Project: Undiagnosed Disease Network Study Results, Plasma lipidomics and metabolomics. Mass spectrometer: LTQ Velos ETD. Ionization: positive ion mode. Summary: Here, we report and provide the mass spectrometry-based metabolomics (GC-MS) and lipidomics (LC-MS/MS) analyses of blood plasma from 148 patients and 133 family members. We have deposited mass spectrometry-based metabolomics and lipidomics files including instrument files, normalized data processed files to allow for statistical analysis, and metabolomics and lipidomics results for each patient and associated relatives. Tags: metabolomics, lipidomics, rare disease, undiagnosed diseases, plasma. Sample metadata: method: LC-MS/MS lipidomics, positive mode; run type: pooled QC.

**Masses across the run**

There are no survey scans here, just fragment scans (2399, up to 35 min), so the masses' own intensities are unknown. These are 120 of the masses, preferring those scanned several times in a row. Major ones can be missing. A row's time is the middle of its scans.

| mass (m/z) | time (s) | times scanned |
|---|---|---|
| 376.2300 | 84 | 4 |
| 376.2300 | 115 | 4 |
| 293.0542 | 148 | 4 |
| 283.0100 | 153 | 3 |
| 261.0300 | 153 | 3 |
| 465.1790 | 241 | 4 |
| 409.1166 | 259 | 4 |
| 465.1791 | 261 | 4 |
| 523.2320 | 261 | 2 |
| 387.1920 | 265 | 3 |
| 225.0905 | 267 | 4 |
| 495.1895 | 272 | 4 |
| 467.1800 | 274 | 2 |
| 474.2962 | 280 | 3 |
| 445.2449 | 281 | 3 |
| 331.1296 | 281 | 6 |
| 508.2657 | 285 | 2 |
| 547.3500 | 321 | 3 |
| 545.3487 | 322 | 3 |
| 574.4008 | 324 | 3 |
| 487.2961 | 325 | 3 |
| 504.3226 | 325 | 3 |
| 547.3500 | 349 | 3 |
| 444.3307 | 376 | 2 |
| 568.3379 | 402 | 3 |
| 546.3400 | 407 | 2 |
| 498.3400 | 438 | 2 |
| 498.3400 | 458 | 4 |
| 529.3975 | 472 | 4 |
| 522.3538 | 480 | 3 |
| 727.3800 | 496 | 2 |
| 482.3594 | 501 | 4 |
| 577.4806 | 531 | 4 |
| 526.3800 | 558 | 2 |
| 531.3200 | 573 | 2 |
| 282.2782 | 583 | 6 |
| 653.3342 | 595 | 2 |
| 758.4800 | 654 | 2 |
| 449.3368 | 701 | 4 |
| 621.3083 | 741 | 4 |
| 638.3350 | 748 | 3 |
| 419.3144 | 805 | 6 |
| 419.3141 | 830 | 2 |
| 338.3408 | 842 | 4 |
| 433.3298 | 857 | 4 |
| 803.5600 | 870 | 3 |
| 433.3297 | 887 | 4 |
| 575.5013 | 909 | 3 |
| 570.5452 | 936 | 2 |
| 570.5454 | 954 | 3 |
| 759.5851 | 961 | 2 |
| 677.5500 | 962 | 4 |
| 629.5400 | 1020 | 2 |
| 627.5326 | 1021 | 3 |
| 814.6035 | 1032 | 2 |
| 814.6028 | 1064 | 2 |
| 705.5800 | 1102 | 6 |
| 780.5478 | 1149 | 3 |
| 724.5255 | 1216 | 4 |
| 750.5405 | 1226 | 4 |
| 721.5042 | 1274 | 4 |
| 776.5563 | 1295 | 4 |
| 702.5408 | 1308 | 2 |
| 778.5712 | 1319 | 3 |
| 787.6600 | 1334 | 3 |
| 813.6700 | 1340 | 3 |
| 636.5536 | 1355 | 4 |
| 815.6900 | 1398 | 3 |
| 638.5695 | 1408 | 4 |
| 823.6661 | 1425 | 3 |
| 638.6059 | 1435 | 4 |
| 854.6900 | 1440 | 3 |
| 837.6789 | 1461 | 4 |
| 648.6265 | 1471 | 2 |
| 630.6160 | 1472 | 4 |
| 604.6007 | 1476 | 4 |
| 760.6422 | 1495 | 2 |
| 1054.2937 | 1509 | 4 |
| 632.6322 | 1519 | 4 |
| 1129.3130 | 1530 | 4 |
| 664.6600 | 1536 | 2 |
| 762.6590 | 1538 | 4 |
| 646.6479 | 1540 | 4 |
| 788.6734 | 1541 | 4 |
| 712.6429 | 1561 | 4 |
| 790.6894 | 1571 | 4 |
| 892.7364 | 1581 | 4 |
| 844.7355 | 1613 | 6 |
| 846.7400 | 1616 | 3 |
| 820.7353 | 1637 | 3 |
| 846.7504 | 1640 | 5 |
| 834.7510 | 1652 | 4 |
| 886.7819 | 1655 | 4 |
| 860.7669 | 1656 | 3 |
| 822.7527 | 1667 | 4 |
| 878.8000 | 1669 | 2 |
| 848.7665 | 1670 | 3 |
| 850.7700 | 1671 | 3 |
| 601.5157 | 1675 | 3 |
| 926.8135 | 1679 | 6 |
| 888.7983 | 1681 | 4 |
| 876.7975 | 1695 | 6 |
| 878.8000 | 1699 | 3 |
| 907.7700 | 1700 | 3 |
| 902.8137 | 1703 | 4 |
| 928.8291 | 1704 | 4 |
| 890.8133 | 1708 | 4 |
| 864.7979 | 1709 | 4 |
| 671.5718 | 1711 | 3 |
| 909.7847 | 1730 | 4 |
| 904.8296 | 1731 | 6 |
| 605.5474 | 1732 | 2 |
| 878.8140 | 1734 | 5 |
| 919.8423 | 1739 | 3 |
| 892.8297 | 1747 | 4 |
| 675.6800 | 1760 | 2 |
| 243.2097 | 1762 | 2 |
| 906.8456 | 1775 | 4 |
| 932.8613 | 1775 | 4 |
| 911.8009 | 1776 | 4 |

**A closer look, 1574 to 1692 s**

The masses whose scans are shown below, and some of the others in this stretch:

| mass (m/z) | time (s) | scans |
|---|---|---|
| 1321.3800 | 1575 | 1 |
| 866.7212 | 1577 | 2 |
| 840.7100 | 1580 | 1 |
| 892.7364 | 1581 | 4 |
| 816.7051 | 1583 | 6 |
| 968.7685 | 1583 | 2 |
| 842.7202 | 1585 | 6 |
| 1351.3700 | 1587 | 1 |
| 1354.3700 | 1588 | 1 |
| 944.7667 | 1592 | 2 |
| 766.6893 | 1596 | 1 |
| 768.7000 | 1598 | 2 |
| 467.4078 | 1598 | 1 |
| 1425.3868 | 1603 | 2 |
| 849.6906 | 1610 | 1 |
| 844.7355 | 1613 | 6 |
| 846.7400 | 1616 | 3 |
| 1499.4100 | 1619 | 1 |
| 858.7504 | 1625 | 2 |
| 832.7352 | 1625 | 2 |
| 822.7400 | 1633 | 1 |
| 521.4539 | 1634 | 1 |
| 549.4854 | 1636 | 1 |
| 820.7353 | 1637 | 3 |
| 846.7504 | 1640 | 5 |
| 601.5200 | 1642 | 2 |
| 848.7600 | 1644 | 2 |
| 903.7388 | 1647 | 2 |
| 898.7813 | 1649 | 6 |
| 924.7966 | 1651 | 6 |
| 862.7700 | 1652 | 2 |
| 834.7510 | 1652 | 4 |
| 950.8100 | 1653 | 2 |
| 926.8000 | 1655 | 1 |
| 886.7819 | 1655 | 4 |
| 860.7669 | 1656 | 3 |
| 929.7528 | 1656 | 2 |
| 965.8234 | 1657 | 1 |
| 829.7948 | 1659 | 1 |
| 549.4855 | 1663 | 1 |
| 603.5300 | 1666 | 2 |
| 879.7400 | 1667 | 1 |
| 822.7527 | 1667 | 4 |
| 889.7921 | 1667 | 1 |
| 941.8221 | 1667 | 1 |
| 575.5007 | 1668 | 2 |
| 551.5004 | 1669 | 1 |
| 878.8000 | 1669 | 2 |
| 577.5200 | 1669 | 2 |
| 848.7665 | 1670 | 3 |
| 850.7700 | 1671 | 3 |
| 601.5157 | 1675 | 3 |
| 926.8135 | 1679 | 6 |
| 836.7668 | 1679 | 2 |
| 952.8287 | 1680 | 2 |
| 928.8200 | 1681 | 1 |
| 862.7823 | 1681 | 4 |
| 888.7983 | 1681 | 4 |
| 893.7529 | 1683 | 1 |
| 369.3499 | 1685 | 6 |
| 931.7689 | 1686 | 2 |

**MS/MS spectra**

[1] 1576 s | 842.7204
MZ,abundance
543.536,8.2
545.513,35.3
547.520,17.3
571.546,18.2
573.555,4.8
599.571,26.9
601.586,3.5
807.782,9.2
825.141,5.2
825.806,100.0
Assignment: The ion is C53H96NO6+. A better scan would help confirm this. Much of the strong signal is not assigned to this ion.

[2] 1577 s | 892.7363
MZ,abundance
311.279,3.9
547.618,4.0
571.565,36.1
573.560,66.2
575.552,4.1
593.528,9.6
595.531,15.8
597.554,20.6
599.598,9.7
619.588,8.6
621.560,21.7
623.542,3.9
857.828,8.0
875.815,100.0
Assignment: Tentative composition C57H98NO6+. Confidence 0.82. Class: Glycerolipids.
Annotated peaks: 547.618 = C39H79+; 571.565 = C36H75O4+; 573.560 = C39H73O2+; 575.552 = C42H71+; 593.528 = C41H69O2+; 595.531 = C40H69NO2+•; 621.560 = C43H73O2+

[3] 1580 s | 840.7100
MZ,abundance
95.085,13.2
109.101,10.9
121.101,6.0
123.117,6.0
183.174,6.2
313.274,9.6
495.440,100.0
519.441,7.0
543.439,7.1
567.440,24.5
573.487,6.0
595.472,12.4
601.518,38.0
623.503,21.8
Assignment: C53H94NO6+; most likely C53H90O6 as [M+NH4]+. No structure assigned. Confidence 0.98. Class: Glycerolipids.
Annotated peaks: 95.085 = C7H11+; 109.101 = C8H13+; 121.101 = C9H13+; 123.117 = C9H15+; 183.174 = C12H23O+; 313.274 = C19H37O3+; 495.440 = C31H59O4+; 519.441 = C33H59O4+; 543.439 = C35H59O4+; 567.440 = C37H59O4+; 573.487 = C37H65O4+; 595.472 = C39H63O4+; 601.518 = C39H69O4+; 623.503 = C41H67O4+

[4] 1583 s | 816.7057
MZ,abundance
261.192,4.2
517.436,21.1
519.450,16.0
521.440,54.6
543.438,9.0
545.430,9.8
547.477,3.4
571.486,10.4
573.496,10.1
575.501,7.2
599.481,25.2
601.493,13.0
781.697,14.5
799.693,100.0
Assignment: The ion is C51H94NO6+. Much of the strong signal is not assigned to this ion.

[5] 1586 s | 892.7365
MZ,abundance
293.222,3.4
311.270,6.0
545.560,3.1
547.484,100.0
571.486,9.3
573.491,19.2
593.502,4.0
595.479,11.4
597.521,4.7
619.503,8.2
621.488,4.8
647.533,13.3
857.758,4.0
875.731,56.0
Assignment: Tentative composition C57H98NO6+. Confidence 0.85. Class: Glycerolipids.
Annotated peaks: 547.484 = C39H63O+; 571.486 = C41H63O+; 573.491 = C40H63NO+•; 595.479 = C35H65NO6+•; 597.521 = C40H69O3+; 621.488 = C41H65O4+; 875.731 = C57H97NO5+•

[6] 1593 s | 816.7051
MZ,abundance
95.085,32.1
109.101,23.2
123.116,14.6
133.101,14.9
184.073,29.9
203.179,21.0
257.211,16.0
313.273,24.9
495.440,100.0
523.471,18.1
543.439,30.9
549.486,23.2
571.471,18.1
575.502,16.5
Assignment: Level 3: TG 48:4 | C51H90O6 | [M+NH4]+.
Annotated peaks: 95.085 = C7H11+; 109.101 = C8H13+; 123.116 = C9H15+; 133.101 = C10H13+; 203.179 = C15H23+; 257.211 = C15H29O3+; 313.273 = C19H37O3+; 495.440 = C31H59O4+; 523.471 = C33H63O4+; 543.439 = C35H59O4+; 549.486 = C35H65O4+; 571.471 = C37H63O4+; 575.502 = C37H67O4+

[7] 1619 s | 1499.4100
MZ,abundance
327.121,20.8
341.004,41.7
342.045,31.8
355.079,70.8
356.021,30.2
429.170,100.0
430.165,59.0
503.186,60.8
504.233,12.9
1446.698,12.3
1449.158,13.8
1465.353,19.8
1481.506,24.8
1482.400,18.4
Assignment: Likely siloxane background ion. A better scan would help confirm this. Confidence 0.89.

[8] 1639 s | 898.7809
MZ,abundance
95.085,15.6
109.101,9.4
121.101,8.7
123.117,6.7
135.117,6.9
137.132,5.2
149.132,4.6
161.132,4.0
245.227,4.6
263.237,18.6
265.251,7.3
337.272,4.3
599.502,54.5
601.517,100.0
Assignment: Lipid: TG 54:5 (C57H100O6, [M+NH4]+). Sum composition; the individual chains are not resolved.
Annotated peaks: 95.085 = C7H11+; 109.101 = C8H13+; 121.101 = C9H13+; 123.117 = C9H15+; 135.117 = C10H15+; 137.132 = C10H17+; 149.132 = C11H17+; 161.132 = C12H17+; 245.227 = C18H29+; 263.237 = C18H31O+; 265.251 = C18H33O+; 337.272 = C21H37O3+; 599.502 = C39H67O4+; 601.517 = C39H69O4+

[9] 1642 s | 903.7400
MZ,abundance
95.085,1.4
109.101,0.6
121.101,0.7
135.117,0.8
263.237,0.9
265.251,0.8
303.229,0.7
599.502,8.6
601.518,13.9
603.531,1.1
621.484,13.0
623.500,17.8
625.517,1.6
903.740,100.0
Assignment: Comes out with scan 8, and together they fit one molecule, C57H100O6, as [M+NH4]+ there and [M+Na]+ here. That would make the ion C57H100NaO6+.
Annotated peaks: 95.085 = C7H11+; 135.117 = C10H15+; 263.237 = C18H31O+; 265.251 = C18H33O+; 303.229 = C18H32NaO2+; 903.740 = C57H100NaO6+ (precursor)

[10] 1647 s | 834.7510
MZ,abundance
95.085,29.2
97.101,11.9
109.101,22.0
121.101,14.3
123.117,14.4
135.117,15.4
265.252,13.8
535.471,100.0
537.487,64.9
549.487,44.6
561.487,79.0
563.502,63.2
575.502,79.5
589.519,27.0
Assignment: [M+NH4]+ of TG 49:2, C52H96O6 (rule-based lipid annotation).
Annotated peaks: 95.085 = C7H11+; 97.101 = C7H13+; 109.101 = C8H13+; 121.101 = C9H13+; 123.117 = C9H15+; 135.117 = C10H15+; 265.252 = C18H33O+; 535.471 = C34H63O4+; 537.487 = C34H65O4+; 549.487 = C35H65O4+; 561.487 = C36H65O4+; 563.502 = C36H67O4+; 575.502 = C37H67O4+; 589.519 = C38H69O4+

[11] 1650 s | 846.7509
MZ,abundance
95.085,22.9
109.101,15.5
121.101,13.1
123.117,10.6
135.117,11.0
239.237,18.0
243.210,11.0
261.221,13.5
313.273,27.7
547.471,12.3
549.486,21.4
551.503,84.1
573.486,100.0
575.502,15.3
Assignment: Lipid: TG 50:3 (C53H96O6, [M+NH4]+).
Annotated peaks: 95.085 = C7H11+; 109.101 = C8H13+; 121.101 = C9H13+; 123.117 = C9H15+; 135.117 = C10H15+; 239.237 = C16H31O+; 243.210 = C18H27+; 261.221 = C18H29O+; 313.273 = C19H37O3+; 547.471 = C35H63O4+; 549.486 = C35H65O4+; 551.503 = C35H67O4+; 573.486 = C37H65O4+; 575.502 = C37H67O4+

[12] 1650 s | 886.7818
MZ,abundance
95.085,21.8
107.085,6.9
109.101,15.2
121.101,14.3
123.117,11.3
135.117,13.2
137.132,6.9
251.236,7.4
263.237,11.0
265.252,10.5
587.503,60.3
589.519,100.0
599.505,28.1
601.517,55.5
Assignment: Lipid: TG 53:4 (C56H100O6, [M+NH4]+).
Annotated peaks: 95.085 = C7H11+; 107.085 = C8H11+; 109.101 = C8H13+; 121.101 = C9H13+; 123.117 = C9H15+; 135.117 = C10H15+; 137.132 = C10H17+; 251.236 = C17H31O+; 263.237 = C18H31O+; 265.252 = C18H33O+; 587.503 = C38H67O4+; 589.519 = C38H69O4+; 601.517 = C39H69O4+

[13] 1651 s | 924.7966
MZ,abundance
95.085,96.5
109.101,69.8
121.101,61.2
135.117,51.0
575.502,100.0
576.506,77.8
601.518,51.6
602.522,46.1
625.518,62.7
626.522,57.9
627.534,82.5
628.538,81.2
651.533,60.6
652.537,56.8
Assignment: Lipid: TG 56:6 (C59H102O6, [M+NH4]+).
Annotated peaks: 95.085 = C7H11+; 109.101 = C8H13+; 121.101 = C9H13+; 135.117 = C10H15+; 575.502 = C37H67O4+; 601.518 = C39H69O4+; 625.518 = C41H69O4+; 627.534 = C41H71O4+; 651.533 = C43H71O4+

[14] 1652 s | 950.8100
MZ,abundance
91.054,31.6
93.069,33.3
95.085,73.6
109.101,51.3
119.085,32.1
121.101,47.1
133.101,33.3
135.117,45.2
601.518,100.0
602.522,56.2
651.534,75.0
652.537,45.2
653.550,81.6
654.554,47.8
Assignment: [M+NH4]+ of TG 58:7, C61H104O6 (rule-based lipid annotation). Sum composition; the individual chains are not resolved.
Annotated peaks: 91.054 = C7H7+; 93.069 = C7H9+; 95.085 = C7H11+; 109.101 = C8H13+; 119.085 = C9H11+; 121.101 = C9H13+; 133.101 = C10H13+; 135.117 = C10H15+; 601.518 = C39H69O4+; 651.534 = C43H71O4+; 653.550 = C43H73O4+

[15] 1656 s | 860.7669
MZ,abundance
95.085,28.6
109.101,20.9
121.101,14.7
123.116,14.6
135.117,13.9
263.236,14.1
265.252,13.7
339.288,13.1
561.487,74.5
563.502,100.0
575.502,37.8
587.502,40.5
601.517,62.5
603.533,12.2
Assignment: Lipid: TG 51:3 (C54H98O6, [M+NH4]+). Only the total of carbons and double bonds is known.
Annotated peaks: 95.085 = C7H11+; 109.101 = C8H13+; 121.101 = C9H13+; 123.116 = C9H15+; 135.117 = C10H15+; 263.236 = C18H31O+; 265.252 = C18H33O+; 339.288 = C21H39O3+; 561.487 = C36H65O4+; 563.502 = C36H67O4+; 575.502 = C37H67O4+; 587.502 = C38H67O4+; 601.517 = C39H69O4+; 603.533 = C39H71O4+

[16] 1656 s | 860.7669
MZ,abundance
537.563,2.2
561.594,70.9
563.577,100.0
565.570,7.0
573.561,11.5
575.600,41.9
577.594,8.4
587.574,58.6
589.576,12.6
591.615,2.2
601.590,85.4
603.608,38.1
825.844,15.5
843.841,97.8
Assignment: The ion is C54H102NO6+. Confidence 0.92.
Annotated peaks: 561.594 = C39H77O+; 563.577 = C38H75O2+; 565.570 = C41H73+; 573.561 = C39H73O2+; 587.574 = C40H75O2+; 601.590 = C41H77O2+; 603.608 = C41H79O2+

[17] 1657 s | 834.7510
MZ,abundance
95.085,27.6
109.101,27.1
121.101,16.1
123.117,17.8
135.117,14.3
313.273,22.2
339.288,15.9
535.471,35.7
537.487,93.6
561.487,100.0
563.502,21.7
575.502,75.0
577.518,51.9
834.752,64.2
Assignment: [M+NH4]+ of TG 49:2, C52H96O6 (rule-based lipid annotation). Sum composition; the individual chains are not resolved.
Annotated peaks: 95.085 = C7H11+; 109.101 = C8H13+; 121.101 = C9H13+; 123.117 = C9H15+; 135.117 = C10H15+; 313.273 = C19H37O3+; 339.288 = C21H39O3+; 535.471 = C34H63O4+; 537.487 = C34H65O4+; 561.487 = C36H65O4+; 563.502 = C36H67O4+; 575.502 = C37H67O4+; 577.518 = C37H69O4+; 834.752 = C52H100NO6+ (precursor)

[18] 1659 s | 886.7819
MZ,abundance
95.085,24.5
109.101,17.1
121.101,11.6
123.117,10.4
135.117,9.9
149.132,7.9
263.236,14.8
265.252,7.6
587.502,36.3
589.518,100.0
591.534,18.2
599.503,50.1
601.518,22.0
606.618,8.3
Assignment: triacylglycerol; TG 53:4; C56H100O6; [M+NH4]+.
Annotated peaks: 95.085 = C7H11+; 109.101 = C8H13+; 121.101 = C9H13+; 123.117 = C9H15+; 135.117 = C10H15+; 149.132 = C11H17+; 263.236 = C18H31O+; 265.252 = C18H33O+; 587.502 = C38H67O4+; 589.518 = C38H69O4+; 591.534 = C38H71O4+; 599.503 = C39H67O4+; 601.518 = C39H69O4+; 606.618 = C40H80NO2+

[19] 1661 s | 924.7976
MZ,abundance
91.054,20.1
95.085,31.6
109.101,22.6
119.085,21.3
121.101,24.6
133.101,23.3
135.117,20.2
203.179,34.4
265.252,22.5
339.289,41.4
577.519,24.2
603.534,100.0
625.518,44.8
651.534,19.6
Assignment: [M+NH4]+ of TG 56:6, C59H102O6 (rule-based lipid annotation). Only the total of carbons and double bonds is known.
Annotated peaks: 91.054 = C7H7+; 95.085 = C7H11+; 109.101 = C8H13+; 119.085 = C9H11+; 121.101 = C9H13+; 133.101 = C10H13+; 135.117 = C10H15+; 203.179 = C15H23+; 265.252 = C18H33O+; 339.289 = C21H39O3+; 577.519 = C37H69O4+; 603.534 = C39H71O4+; 625.518 = C41H69O4+; 651.534 = C43H71O4+

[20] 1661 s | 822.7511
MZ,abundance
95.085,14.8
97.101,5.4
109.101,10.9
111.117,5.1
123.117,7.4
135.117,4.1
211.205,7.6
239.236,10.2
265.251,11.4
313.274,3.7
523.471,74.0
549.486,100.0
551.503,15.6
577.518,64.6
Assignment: [M+NH4]+ of TG 48:1, C51H96O6 (rule-based lipid annotation).
Annotated peaks: 95.085 = C7H11+; 97.101 = C7H13+; 109.101 = C8H13+; 111.117 = C8H15+; 123.117 = C9H15+; 135.117 = C10H15+; 211.205 = C14H27O+; 239.236 = C16H31O+; 265.251 = C18H33O+; 523.471 = C33H63O4+; 549.486 = C35H65O4+; 551.503 = C35H67O4+; 577.518 = C37H69O4+

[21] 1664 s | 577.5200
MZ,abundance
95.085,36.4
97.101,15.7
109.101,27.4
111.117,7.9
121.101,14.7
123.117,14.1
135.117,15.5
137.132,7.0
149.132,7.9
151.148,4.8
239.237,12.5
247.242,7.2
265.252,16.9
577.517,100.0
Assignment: The ion is C37H69O4+. Confidence 1.00. Class: Glycerolipids.
Annotated peaks: 95.085 = C7H11+; 97.101 = C7H13+; 109.101 = C8H13+; 111.117 = C8H15+; 121.101 = C9H13+; 123.117 = C9H15+; 135.117 = C10H15+; 137.132 = C10H17+; 149.132 = C11H17+; 151.148 = C11H19+; 239.237 = C16H31O+; 247.242 = C18H31+; 265.252 = C18H33O+; 577.517 = C37H69O4+ (precursor)

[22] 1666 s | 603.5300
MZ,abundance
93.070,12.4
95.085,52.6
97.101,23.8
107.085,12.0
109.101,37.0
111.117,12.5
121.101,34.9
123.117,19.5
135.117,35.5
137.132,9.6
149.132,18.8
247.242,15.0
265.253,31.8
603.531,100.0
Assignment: The ion is C39H71O4+. Confidence 1.00. Class: Glycerolipids.
Annotated peaks: 93.070 = C7H9+; 95.085 = C7H11+; 97.101 = C7H13+; 107.085 = C8H11+; 109.101 = C8H13+; 111.117 = C8H15+; 121.101 = C9H13+; 123.117 = C9H15+; 135.117 = C10H15+; 137.132 = C10H17+; 149.132 = C11H17+; 247.242 = C18H31+; 265.253 = C18H33O+; 603.531 = C39H71O4+ (precursor)

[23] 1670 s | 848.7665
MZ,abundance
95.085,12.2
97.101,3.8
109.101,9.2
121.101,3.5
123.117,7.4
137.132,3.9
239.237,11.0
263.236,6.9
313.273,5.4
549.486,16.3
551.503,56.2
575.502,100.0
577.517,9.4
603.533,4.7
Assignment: Level 3: TG 50:2 | C53H98O6 | [M+NH4]+.
Annotated peaks: 95.085 = C7H11+; 109.101 = C8H13+; 123.117 = C9H15+; 239.237 = C16H31O+; 263.236 = C18H31O+; 313.273 = C19H37O3+; 549.486 = C35H65O4+; 551.503 = C35H67O4+; 575.502 = C37H67O4+; 577.517 = C37H69O4+; 603.533 = C39H71O4+

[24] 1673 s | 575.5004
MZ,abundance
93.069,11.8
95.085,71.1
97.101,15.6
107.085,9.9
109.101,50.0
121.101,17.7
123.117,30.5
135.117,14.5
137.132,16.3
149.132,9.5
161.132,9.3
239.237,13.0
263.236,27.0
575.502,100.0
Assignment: C37H67O4+; most likely C37H68O5 as [M+H-H2O]+. No structure assigned. Confidence 0.95. Class: Glycerolipids.
Annotated peaks: 93.069 = C7H9+; 95.085 = C7H11+; 97.101 = C7H13+; 107.085 = C8H11+; 109.101 = C8H13+; 121.101 = C9H13+; 123.117 = C9H15+; 135.117 = C10H15+; 137.132 = C10H17+; 149.132 = C11H17+; 161.132 = C12H17+; 239.237 = C16H31O+; 263.236 = C18H31O+; 575.502 = C37H67O4+ (precursor)

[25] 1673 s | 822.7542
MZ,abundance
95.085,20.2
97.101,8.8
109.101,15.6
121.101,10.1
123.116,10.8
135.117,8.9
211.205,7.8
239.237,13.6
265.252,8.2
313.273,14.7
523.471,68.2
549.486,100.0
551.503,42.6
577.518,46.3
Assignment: Level 3: TG 48:1 | C51H96O6 | [M+NH4]+. Only the total of carbons and double bonds is known.
Annotated peaks: 95.085 = C7H11+; 97.101 = C7H13+; 109.101 = C8H13+; 121.101 = C9H13+; 123.116 = C9H15+; 135.117 = C10H15+; 211.205 = C14H27O+; 239.237 = C16H31O+; 265.252 = C18H33O+; 313.273 = C19H37O3+; 523.471 = C33H63O4+; 549.486 = C35H65O4+; 551.503 = C35H67O4+; 577.518 = C37H69O4+

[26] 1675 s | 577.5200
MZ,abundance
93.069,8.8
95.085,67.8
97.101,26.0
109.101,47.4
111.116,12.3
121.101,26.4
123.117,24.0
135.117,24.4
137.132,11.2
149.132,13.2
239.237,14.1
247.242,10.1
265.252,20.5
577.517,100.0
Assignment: The ion is C37H69O4+. Confidence 1.00. Class: Glycerolipids.
Annotated peaks: 93.069 = C7H9+; 95.085 = C7H11+; 97.101 = C7H13+; 109.101 = C8H13+; 111.116 = C8H15+; 121.101 = C9H13+; 123.117 = C9H15+; 135.117 = C10H15+; 137.132 = C10H17+; 149.132 = C11H17+; 239.237 = C16H31O+; 247.242 = C18H31+; 265.252 = C18H33O+; 577.517 = C37H69O4+ (precursor)

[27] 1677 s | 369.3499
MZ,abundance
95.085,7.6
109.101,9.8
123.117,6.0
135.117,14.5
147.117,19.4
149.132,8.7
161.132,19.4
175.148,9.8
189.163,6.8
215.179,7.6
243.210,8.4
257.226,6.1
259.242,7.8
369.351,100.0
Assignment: The ion is C27H45+. Confidence 1.00. Class: Steroids and steroid derivatives.
Annotated peaks: 95.085 = C7H11+; 109.101 = C8H13+; 123.117 = C9H15+; 135.117 = C10H15+; 147.117 = C11H15+; 149.132 = C11H17+; 161.132 = C12H17+; 175.148 = C13H19+; 189.163 = C14H21+; 215.179 = C16H23+; 243.210 = C18H27+; 257.226 = C19H29+; 259.242 = C19H31+; 369.351 = C27H45+ (precursor)

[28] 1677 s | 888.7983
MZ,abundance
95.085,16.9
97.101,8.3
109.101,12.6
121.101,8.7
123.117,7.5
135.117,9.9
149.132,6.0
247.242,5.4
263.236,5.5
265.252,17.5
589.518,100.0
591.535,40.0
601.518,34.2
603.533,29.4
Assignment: Level 3: TG 53:3 | C56H102O6 | [M+NH4]+.
Annotated peaks: 95.085 = C7H11+; 97.101 = C7H13+; 109.101 = C8H13+; 121.101 = C9H13+; 123.117 = C9H15+; 135.117 = C10H15+; 149.132 = C11H17+; 247.242 = C18H31+; 263.236 = C18H31O+; 265.252 = C18H33O+; 589.518 = C38H69O4+; 591.535 = C38H71O4+; 601.518 = C39H69O4+; 603.533 = C39H71O4+

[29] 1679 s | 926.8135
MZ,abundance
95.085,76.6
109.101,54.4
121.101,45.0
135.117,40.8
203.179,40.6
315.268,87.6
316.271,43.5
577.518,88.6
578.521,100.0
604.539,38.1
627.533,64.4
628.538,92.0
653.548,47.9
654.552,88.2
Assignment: triacylglycerol; TG 56:5; C59H104O6; [M+NH4]+.
Annotated peaks: 95.085 = C7H11+; 109.101 = C8H13+; 121.101 = C9H13+; 135.117 = C10H15+; 203.179 = C15H23+; 315.268 = C22H35O+; 577.518 = C37H69O4+; 604.539 = C39H72O4+•; 627.533 = C41H71O4+; 653.548 = C43H73O4+

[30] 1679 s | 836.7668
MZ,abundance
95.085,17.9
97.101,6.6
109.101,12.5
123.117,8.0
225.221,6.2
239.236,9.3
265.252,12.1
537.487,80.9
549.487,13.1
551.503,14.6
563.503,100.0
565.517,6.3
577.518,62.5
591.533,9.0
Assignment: triacylglycerol; TG 49:1; C52H98O6; [M+NH4]+.
Annotated peaks: 95.085 = C7H11+; 97.101 = C7H13+; 109.101 = C8H13+; 123.117 = C9H15+; 225.221 = C15H29O+; 239.236 = C16H31O+; 265.252 = C18H33O+; 537.487 = C34H65O4+; 549.487 = C35H65O4+; 551.503 = C35H67O4+; 563.503 = C36H67O4+; 565.517 = C36H69O4+; 577.518 = C37H69O4+; 591.533 = C38H71O4+

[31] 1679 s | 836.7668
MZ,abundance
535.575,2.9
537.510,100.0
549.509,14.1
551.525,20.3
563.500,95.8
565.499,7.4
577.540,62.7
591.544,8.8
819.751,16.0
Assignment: The ion is C52H102NO6+. Confidence 0.91. Class: Glycerolipids.
Annotated peaks: 563.500 = C36H67O4+

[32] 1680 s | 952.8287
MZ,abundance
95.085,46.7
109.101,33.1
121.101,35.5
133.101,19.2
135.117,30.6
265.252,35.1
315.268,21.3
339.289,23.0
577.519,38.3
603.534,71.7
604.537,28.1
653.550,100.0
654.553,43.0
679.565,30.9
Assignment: Level 3: TG 58:6 | C61H106O6 | [M+NH4]+.
Annotated peaks: 95.085 = C7H11+; 109.101 = C8H13+; 121.101 = C9H13+; 133.101 = C10H13+; 135.117 = C10H15+; 265.252 = C18H33O+; 315.268 = C22H35O+; 339.289 = C21H39O3+; 577.519 = C37H69O4+; 603.534 = C39H71O4+; 653.550 = C43H73O4+; 679.565 = C45H75O4+

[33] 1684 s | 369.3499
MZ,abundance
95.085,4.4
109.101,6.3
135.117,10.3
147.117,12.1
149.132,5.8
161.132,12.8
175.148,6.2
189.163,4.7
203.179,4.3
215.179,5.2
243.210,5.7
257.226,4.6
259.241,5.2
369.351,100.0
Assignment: The ion is C27H45+. Confidence 1.00. Class: Steroids and steroid derivatives.
Annotated peaks: 95.085 = C7H11+; 109.101 = C8H13+; 135.117 = C10H15+; 147.117 = C11H15+; 149.132 = C11H17+; 161.132 = C12H17+; 175.148 = C13H19+; 189.163 = C14H21+; 203.179 = C15H23+; 215.179 = C16H23+; 243.210 = C18H27+; 257.226 = C19H29+; 259.241 = C19H31+; 369.351 = C27H45+ (precursor)

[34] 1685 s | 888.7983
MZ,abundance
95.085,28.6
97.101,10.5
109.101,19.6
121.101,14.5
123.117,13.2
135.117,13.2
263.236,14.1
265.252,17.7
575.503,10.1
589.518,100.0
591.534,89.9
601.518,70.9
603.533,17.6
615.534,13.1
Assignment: [M+NH4]+ of TG 53:3, C56H102O6 (rule-based lipid annotation). Sum composition; the individual chains are not resolved.
Annotated peaks: 95.085 = C7H11+; 97.101 = C7H13+; 109.101 = C8H13+; 121.101 = C9H13+; 123.117 = C9H15+; 135.117 = C10H15+; 263.236 = C18H31O+; 265.252 = C18H33O+; 575.503 = C37H67O4+; 589.518 = C38H69O4+; 591.534 = C38H71O4+; 601.518 = C39H69O4+; 603.533 = C39H71O4+; 615.534 = C40H71O4+

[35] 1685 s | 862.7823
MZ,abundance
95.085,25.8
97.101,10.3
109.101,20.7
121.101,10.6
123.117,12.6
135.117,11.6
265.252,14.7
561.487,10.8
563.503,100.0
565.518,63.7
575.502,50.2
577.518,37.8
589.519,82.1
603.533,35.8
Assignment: [M+NH4]+ of TG 51:2, C54H100O6 (rule-based lipid annotation).
Annotated peaks: 95.085 = C7H11+; 97.101 = C7H13+; 109.101 = C8H13+; 121.101 = C9H13+; 123.117 = C9H15+; 135.117 = C10H15+; 265.252 = C18H33O+; 561.487 = C36H65O4+; 563.503 = C36H67O4+; 565.518 = C36H69O4+; 575.502 = C37H67O4+; 577.518 = C37H69O4+; 589.519 = C38H69O4+; 603.533 = C39H71O4+

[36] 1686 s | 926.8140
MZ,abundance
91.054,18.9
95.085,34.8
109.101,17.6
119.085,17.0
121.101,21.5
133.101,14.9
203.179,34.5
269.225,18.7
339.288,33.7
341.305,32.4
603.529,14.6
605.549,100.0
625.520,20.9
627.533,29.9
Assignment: Level 3: TG 56:5 | C59H104O6 | [M+NH4]+.
Annotated peaks: 91.054 = C7H7+; 95.085 = C7H11+; 109.101 = C8H13+; 119.085 = C9H11+; 121.101 = C9H13+; 133.101 = C10H13+; 203.179 = C15H23+; 269.225 = C20H29+; 339.288 = C21H39O3+; 341.305 = C21H41O3+; 605.549 = C39H73O4+; 625.520 = C41H69O4+; 627.533 = C41H71O4+

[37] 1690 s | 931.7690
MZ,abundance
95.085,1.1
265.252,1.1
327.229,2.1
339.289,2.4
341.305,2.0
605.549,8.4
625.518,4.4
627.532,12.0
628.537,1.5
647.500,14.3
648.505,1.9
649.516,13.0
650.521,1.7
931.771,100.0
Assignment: C59H104NaO6+; most likely C59H104O6 as [M+Na]+. No structure assigned. Confidence 0.97. Class: Glycerolipids.
Annotated peaks: 95.085 = C7H11+; 265.252 = C18H33O+; 327.229 = C20H32NaO2+; 339.289 = C21H39O3+; 341.305 = C21H41O3+; 605.549 = C39H73O4+; 647.500 = C41H68NaO4+; 931.771 = C59H104NaO6+ (precursor)

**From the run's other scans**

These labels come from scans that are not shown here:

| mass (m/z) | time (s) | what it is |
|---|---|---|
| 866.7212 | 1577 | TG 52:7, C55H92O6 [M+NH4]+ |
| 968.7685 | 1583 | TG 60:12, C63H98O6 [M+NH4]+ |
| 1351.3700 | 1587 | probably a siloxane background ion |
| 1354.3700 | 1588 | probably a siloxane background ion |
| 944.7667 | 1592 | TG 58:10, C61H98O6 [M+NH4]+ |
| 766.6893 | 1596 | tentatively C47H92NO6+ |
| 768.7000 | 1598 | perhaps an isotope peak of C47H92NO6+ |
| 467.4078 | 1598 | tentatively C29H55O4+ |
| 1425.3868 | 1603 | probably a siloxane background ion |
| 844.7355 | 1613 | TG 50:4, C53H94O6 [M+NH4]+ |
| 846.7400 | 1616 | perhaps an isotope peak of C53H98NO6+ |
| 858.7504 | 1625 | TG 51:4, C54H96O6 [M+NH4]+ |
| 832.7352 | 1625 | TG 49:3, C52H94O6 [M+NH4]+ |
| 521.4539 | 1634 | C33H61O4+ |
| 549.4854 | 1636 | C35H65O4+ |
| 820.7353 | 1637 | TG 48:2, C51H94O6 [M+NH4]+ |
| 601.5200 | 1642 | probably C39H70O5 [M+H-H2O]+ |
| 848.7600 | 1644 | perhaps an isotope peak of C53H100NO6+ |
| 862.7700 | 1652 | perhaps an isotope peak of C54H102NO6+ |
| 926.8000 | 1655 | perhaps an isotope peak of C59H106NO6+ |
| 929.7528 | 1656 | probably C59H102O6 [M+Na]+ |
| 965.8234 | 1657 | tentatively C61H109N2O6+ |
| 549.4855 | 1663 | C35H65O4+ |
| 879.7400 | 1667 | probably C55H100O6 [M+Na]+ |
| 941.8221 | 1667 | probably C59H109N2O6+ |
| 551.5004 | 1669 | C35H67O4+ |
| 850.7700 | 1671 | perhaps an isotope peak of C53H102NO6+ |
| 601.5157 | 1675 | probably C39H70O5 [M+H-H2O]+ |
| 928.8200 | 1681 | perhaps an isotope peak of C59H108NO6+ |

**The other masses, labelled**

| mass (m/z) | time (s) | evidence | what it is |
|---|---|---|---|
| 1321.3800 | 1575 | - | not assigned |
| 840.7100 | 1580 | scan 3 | probably C53H90O6 [M+NH4]+ |
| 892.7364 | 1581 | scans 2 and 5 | tentatively C57H98NO6+ |
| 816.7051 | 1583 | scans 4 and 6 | TG 48:4, C51H90O6 [M+NH4]+ |
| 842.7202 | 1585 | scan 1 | probably C53H96NO6+ (the spectrum may be mixed) |
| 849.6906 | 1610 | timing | probably [M+Na]+ of the molecule that gives 844.7355 (TG 50:4) |
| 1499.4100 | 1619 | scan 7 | probably a siloxane background ion |
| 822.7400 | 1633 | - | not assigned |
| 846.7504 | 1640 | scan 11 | TG 50:3, C53H96O6 [M+NH4]+ |
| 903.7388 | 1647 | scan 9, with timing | probably [M+Na]+ of the molecule that gives 898.7813 (TG 54:5) |
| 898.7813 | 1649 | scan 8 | TG 54:5, C57H100O6 [M+NH4]+ |
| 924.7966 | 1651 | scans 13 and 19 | TG 56:6, C59H102O6 [M+NH4]+ |
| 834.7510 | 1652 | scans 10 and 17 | TG 49:2, C52H96O6 [M+NH4]+ |
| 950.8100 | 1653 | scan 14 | TG 58:7, C61H104O6 [M+NH4]+ |
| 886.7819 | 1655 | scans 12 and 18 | TG 53:4, C56H100O6 [M+NH4]+ |
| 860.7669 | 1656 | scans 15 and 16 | TG 51:3, C54H98O6 [M+NH4]+ |
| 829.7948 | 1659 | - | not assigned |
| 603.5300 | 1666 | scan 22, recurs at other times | C39H71O4+ (perhaps background, or a peak's tail) |
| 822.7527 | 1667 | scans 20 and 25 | TG 48:1, C51H96O6 [M+NH4]+ |
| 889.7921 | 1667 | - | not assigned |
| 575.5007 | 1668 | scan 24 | probably C37H68O5 [M+H-H2O]+ |
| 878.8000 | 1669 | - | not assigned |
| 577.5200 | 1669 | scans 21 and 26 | C37H69O4+ |
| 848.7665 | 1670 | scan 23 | TG 50:2, C53H98O6 [M+NH4]+ |
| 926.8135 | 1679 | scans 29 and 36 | TG 56:5, C59H104O6 [M+NH4]+ |
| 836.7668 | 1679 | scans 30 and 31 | TG 49:1, C52H98O6 [M+NH4]+ |
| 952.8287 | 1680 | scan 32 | TG 58:6, C61H106O6 [M+NH4]+ |
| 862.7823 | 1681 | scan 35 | TG 51:2, C54H100O6 [M+NH4]+ |
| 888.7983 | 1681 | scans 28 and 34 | TG 53:3, C56H102O6 [M+NH4]+ |
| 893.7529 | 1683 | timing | probably [M+Na]+ of the molecule that gives 888.7983 (TG 53:3) |
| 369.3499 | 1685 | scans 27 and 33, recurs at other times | C27H45+ (perhaps background, or a peak's tail) |
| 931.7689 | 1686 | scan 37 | probably C59H104O6 [M+Na]+ |

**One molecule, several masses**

- At 1613 s, 2 masses probably come from one molecule, TG 50:4 (C53H94O6): 844.7355 [M+NH4]+ and 849.6906 [M+Na]+.
- At 1649 s, 2 masses probably come from one molecule, TG 54:5 (C57H100O6): 898.7813 [M+NH4]+ and 903.7388 [M+Na]+.
- At 1681 s, 2 masses probably come from one molecule, TG 53:3 (C56H102O6): 888.7983 [M+NH4]+ and 893.7529 [M+Na]+.